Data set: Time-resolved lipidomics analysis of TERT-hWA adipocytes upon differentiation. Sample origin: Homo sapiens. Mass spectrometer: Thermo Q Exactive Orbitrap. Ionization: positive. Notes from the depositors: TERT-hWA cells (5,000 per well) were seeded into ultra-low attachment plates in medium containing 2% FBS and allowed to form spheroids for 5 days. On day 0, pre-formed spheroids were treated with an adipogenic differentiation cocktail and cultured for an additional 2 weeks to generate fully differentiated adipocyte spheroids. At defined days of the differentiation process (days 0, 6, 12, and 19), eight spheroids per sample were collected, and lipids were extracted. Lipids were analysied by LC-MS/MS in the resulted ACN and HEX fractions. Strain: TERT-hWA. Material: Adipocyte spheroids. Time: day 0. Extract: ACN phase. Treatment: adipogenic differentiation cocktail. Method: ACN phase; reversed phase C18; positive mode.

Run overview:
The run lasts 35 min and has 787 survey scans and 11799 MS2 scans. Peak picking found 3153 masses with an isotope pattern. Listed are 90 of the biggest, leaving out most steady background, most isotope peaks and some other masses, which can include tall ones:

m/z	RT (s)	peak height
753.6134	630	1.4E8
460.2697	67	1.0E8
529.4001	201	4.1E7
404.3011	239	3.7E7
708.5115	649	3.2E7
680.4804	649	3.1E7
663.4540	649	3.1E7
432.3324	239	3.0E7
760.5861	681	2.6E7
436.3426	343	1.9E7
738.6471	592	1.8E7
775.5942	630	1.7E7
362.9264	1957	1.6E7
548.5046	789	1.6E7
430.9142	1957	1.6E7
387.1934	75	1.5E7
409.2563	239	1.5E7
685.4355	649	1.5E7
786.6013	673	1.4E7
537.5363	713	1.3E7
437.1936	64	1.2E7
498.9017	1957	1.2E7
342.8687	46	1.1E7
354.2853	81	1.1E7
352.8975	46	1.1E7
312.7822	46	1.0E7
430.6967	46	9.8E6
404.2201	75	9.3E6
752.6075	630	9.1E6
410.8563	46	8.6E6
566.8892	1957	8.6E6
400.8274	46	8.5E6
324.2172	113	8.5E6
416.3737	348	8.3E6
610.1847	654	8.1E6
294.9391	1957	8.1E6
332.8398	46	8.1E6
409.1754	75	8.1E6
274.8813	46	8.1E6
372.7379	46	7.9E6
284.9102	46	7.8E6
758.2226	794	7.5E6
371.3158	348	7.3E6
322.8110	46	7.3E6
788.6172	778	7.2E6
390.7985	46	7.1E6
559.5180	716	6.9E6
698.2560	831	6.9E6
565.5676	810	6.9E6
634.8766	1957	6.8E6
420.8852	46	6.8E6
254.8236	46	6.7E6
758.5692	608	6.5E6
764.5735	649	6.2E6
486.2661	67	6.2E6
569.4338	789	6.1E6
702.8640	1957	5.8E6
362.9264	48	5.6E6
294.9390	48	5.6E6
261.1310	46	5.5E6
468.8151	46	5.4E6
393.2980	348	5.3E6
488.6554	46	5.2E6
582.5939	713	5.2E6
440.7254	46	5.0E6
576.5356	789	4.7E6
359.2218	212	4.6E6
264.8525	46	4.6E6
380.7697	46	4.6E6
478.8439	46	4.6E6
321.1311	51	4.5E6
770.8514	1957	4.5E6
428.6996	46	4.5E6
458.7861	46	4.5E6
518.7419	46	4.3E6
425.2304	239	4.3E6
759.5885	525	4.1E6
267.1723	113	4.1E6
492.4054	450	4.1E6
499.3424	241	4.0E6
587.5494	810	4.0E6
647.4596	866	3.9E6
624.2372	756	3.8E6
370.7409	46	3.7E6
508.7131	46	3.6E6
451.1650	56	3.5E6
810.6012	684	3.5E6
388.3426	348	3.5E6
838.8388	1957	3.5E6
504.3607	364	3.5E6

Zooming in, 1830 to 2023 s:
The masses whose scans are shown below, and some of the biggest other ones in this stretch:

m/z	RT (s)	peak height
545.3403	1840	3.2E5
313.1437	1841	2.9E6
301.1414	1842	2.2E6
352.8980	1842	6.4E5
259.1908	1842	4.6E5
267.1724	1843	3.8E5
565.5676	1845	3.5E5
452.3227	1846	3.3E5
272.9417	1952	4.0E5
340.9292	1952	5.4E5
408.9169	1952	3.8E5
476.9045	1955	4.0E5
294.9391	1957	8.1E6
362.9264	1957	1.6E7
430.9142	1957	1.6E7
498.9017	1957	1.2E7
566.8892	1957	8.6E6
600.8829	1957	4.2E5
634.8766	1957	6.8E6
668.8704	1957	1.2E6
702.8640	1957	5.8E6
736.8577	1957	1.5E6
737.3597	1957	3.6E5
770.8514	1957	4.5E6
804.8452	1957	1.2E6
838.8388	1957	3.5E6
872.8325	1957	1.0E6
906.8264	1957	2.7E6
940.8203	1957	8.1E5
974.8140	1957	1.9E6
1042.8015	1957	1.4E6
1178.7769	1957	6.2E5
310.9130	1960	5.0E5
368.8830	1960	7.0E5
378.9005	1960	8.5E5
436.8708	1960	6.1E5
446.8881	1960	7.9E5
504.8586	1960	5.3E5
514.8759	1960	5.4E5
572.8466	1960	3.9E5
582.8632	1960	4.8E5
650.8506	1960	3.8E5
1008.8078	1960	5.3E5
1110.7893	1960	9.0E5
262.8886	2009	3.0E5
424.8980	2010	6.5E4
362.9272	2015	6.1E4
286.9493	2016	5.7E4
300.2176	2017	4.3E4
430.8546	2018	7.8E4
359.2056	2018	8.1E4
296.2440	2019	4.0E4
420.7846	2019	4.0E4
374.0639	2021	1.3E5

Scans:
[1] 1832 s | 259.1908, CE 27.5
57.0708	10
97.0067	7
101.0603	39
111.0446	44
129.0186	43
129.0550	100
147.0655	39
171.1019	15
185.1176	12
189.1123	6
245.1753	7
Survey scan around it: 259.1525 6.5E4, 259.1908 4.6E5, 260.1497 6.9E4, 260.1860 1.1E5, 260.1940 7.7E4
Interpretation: C14H27O4+; most likely C14H26O4 as [M+H]+. No structure assigned. Class: Fatty Acyls.
Annotated peaks:
  m/z 57.0708 C4H9+
  m/z 101.0603 C5H9O2+
  m/z 111.0446 C6H7O2+
  m/z 129.0550 C6H9O3+
  m/z 147.0655 C6H11O4+
  m/z 171.1019 C9H15O3+ (loss of C5H12O)
  m/z 185.1176 C10H17O3+ (loss of C4H10O)
  m/z 189.1123 C9H17O4+ (loss of C5H10)
  m/z 245.1753 C13H25O4+ (loss of CH2)

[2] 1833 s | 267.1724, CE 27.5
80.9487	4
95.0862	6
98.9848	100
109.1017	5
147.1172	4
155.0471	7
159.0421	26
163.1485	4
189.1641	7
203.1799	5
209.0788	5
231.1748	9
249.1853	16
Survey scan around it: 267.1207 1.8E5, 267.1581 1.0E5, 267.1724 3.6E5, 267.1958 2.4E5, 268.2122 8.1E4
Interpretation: [M+H]+ of C12H27O4P; best candidate, uncertain: Tributyl phosphate, CCCCOP(=O)(OCCCC)OCCCC. A better scan would help confirm this. The spectrum may be mixed.
Annotated peaks:
  m/z 95.0862 C7H11+
  m/z 98.9848 H4O4P+
  m/z 109.1017 C8H13+
  m/z 147.1172 C11H15+
  m/z 155.0471 C4H12O4P+
  m/z 163.1485 C12H19+
Ranked candidates for C12H27O4P [M+H]+:
  Tributyl phosphate, CCCCOP(=O)(OCCCC)OCCCC 0.54
  Triisobutyl phosphate, CC(C)COP(=O)(OCC(C)C)OCC(C)C 0.06
  not listed 0.40

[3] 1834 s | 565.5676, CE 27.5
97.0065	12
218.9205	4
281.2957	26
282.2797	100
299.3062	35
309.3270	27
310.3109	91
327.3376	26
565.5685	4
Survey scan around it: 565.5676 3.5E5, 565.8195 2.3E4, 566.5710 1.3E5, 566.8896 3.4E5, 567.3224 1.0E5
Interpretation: Likely N-[2-(hexadecanoylamino)ethyl]octadecanamide, CCCCCCCCCCCCCCCCCC(=O)NCCNC(=O)CCCCCCCCCCCCCCC or a close isomer (C36H72N2O2, [M+H]+). Class: Fatty Acyls.
Annotated peaks:
  m/z 281.2957 C18H37N2+
  m/z 282.2797 C18H36NO+
  m/z 299.3062 C18H39N2O+
  m/z 309.3270 C20H41N2+
  m/z 310.3109 C20H40NO+
  m/z 327.3376 C20H43N2O+
  m/z 565.5685 precursor

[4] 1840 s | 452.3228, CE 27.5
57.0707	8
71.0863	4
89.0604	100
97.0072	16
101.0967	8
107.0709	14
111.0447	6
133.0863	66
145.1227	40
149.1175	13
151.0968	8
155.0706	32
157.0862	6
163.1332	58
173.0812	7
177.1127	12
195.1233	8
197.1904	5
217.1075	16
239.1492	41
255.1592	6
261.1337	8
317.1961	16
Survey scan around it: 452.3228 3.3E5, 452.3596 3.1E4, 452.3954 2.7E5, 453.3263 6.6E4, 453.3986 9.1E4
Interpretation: [M+NH4]+ of C22H42O8, probably Bis[2-(2-butoxyethoxy)ethyl] hexandioate, CCCCOCCOCCOC(=O)CCCCC(=O)OCCOCCOCCCC.
Annotated peaks:
  m/z 57.0707 C4H9+
  m/z 71.0863 C5H11+
  m/z 89.0604 C4H9O2+
  m/z 101.0967 C6H13O+
  m/z 107.0709 C4H11O3+
  m/z 111.0447 C6H7O2+
  m/z 133.0863 C6H13O3+
  m/z 145.1227 C8H17O2+
  m/z 149.1175 C7H17O3+
  m/z 151.0968 C6H15O4+
  m/z 155.0706 C8H11O3+
  m/z 157.0862 C8H13O3+
  m/z 163.1332 C8H19O3+
  m/z 173.0812 C8H13O4+
  m/z 177.1127 C8H17O4+
  m/z 195.1233 C8H19O5+
  m/z 197.1904 C13H25O+
  m/z 217.1075 C10H17O5+
  m/z 239.1492 C10H23O6+
Ranked candidates for C22H42O8 [M+NH4]+:
  Bis[2-(2-butoxyethoxy)ethyl] hexandioate, CCCCOCCOCCOC(=O)CCCCC(=O)OCCOCCOCCCC 0.72
  not listed 0.28

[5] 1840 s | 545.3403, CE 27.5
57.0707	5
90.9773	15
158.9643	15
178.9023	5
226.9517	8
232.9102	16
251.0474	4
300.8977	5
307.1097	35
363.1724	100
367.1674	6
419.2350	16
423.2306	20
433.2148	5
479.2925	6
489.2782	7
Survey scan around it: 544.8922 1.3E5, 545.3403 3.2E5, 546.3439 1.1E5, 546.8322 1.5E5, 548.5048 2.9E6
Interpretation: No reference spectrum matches. Tentative formulas, best first: C32H50O5P+ 0.17.

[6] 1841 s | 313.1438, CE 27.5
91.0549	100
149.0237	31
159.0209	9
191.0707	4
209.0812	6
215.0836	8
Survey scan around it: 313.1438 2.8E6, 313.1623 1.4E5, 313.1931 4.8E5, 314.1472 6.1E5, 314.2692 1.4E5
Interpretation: Likely Benzyl butyl phthalate, CCCCOC(=O)c1ccccc1C(=O)OCc1ccccc1 or a close isomer (C19H20O4, [M+H]+). Class: Benzene and substituted derivatives.
Annotated peaks:
  m/z 91.0549 C7H7+
  m/z 149.0237 C8H5O3+
  m/z 191.0707 C11H11O3+
  m/z 209.0812 C11H13O4+

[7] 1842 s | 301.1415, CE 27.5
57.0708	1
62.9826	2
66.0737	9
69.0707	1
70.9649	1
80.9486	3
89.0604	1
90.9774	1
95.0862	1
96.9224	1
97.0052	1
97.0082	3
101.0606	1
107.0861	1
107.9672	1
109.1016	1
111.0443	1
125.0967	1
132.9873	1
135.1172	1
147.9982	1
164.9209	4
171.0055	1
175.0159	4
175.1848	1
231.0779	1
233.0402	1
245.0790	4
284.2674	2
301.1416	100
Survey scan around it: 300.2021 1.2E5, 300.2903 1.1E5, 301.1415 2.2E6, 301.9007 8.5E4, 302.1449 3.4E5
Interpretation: Best ion formula, uncertain: C16H22NaO4+. A better scan would help confirm this.

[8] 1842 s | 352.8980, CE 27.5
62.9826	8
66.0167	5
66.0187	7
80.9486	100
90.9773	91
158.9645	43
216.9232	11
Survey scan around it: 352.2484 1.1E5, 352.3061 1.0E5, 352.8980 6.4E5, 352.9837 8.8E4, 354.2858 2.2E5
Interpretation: Reads as inorganic or metal-containing ion.

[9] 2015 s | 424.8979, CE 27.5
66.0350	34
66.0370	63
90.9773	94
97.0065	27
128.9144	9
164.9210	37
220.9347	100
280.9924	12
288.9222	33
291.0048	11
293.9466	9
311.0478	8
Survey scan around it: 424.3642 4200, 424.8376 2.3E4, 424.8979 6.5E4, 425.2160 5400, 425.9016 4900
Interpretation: Reads as inorganic or metal-containing ion.

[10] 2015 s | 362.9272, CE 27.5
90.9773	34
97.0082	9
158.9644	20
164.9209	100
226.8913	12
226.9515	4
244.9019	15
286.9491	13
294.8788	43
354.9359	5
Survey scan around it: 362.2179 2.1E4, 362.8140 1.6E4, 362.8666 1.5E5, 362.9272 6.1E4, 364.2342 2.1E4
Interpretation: Reads as salt cluster ion. The spectrum may be mixed.

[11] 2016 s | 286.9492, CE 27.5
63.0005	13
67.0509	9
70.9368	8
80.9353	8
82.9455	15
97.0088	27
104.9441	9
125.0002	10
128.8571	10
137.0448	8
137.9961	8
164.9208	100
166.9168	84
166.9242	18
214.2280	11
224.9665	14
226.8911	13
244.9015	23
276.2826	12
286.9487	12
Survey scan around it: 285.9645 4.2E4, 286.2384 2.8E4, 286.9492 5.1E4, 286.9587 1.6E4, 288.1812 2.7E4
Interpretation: Reads as inorganic or metal-containing ion. The spectrum may be mixed.

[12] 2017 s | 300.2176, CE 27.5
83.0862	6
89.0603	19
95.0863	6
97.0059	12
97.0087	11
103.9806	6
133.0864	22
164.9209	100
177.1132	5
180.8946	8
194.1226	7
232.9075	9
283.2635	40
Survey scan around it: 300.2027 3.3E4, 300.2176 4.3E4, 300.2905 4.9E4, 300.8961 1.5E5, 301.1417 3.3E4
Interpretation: Best ion formula, uncertain: C16H30NO4+. This spectrum alone may not be enough to confirm it. Much of the strong signal is not assigned to this ion. The spectrum may be mixed.

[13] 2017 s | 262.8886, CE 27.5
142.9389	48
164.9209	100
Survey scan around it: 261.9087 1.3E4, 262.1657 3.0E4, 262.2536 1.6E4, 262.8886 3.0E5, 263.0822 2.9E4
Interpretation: Reads as inorganic or metal-containing ion.

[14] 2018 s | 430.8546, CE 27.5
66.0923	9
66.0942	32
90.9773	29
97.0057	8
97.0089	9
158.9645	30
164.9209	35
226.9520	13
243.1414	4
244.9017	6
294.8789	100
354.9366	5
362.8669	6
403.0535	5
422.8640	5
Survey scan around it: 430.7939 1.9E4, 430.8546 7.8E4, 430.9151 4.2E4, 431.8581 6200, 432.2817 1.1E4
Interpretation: Reads as inorganic or metal-containing ion.

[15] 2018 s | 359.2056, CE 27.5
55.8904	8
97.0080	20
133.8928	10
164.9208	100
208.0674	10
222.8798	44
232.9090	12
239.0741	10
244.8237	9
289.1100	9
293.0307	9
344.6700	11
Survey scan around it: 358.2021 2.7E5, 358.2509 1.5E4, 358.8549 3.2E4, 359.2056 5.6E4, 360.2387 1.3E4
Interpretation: Best ion formula, uncertain: C21H28NO4+. The selected precursor is its M+1 isotope peak.

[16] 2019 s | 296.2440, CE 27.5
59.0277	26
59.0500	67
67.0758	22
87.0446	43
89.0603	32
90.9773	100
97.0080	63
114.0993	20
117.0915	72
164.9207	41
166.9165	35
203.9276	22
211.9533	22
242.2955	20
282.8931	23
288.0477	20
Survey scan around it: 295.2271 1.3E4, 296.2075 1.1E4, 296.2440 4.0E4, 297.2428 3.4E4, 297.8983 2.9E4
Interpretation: Best ion formula, uncertain: C14H34NO5+. This spectrum alone may not be enough to confirm it. Much of the strong signal is not assigned to this ion. The spectrum may be mixed.

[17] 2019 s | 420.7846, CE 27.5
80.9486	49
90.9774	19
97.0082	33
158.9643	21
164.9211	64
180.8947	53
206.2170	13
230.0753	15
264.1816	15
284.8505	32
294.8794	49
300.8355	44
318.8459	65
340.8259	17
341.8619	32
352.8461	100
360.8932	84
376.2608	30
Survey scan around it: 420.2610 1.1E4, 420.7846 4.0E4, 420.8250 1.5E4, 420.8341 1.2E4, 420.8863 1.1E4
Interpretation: Reads as inorganic or metal-containing ion. The spectrum may be mixed.

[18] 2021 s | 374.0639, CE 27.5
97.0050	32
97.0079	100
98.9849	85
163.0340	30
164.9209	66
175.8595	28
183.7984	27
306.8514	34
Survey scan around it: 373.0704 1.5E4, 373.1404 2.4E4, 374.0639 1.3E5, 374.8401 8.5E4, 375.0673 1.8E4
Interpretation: Reads as inorganic or metal-containing ion.

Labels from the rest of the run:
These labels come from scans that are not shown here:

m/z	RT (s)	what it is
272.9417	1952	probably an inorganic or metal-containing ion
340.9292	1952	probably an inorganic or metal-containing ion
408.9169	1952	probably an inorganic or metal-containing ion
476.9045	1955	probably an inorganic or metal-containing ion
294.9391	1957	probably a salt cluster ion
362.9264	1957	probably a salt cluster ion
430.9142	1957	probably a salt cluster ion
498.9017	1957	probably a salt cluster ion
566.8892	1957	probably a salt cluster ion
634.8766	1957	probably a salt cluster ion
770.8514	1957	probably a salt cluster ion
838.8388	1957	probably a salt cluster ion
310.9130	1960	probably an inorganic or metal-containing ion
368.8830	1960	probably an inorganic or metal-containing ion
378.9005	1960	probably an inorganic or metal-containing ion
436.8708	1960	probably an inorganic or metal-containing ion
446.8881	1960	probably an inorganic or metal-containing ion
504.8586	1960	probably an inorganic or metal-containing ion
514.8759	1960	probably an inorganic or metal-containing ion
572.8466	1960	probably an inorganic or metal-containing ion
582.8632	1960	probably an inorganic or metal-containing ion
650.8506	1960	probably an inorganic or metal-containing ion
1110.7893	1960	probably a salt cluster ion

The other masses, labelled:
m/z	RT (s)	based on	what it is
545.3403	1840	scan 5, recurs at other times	unknown (perhaps background, or a peak's tail)
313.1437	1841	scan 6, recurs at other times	likely Benzyl butyl phthalate or an isomer, C19H20O4 [M+H]+, usually a lab contaminant (perhaps background, or a peak's tail)
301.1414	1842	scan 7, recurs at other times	tentatively C16H22NaO4+ (perhaps background, or a peak's tail)
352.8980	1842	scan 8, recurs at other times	probably an inorganic or metal-containing ion (perhaps background, or a peak's tail)
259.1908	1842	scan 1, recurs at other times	probably C14H26O4 [M+H]+ (perhaps background, or a peak's tail)
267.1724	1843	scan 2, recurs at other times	tentatively Tributyl phosphate, C12H27O4P [M+H]+ (the spectrum may be mixed), usually a lab contaminant (perhaps background, or a peak's tail)
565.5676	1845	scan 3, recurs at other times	likely N-[2-(hexadecanoylamino)ethyl]octadecanamide or an isomer, C36H72N2O2 [M+H]+, usually a lab contaminant (perhaps background, or a peak's tail)
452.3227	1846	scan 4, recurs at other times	likely Bis[2-(2-butoxyethoxy)ethyl] hexandioate, C22H42O8 [M+NH4]+, usually a lab contaminant (perhaps background, or a peak's tail)
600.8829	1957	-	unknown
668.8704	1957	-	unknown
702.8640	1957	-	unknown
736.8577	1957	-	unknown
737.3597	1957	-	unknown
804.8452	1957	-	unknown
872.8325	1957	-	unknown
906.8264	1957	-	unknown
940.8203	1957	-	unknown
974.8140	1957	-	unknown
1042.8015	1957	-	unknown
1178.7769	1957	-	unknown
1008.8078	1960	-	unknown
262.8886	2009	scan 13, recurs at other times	probably an inorganic or metal-containing ion (perhaps background, or a peak's tail)
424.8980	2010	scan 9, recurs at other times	probably an inorganic or metal-containing ion (perhaps background, or a peak's tail)
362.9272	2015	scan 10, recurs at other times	probably a salt cluster ion (perhaps background, or a peak's tail)
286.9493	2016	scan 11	probably an inorganic or metal-containing ion
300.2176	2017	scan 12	tentatively C16H30NO4+ (the spectrum may be mixed)
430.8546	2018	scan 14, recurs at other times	probably an inorganic or metal-containing ion (perhaps background, or a peak's tail)
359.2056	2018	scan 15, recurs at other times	perhaps an isotope peak of C21H28NO4+ (perhaps background, or a peak's tail)
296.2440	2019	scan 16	tentatively C14H34NO5+ (the spectrum may be mixed)
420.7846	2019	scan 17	probably an inorganic or metal-containing ion
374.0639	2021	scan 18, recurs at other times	probably an inorganic or metal-containing ion (perhaps background, or a peak's tail)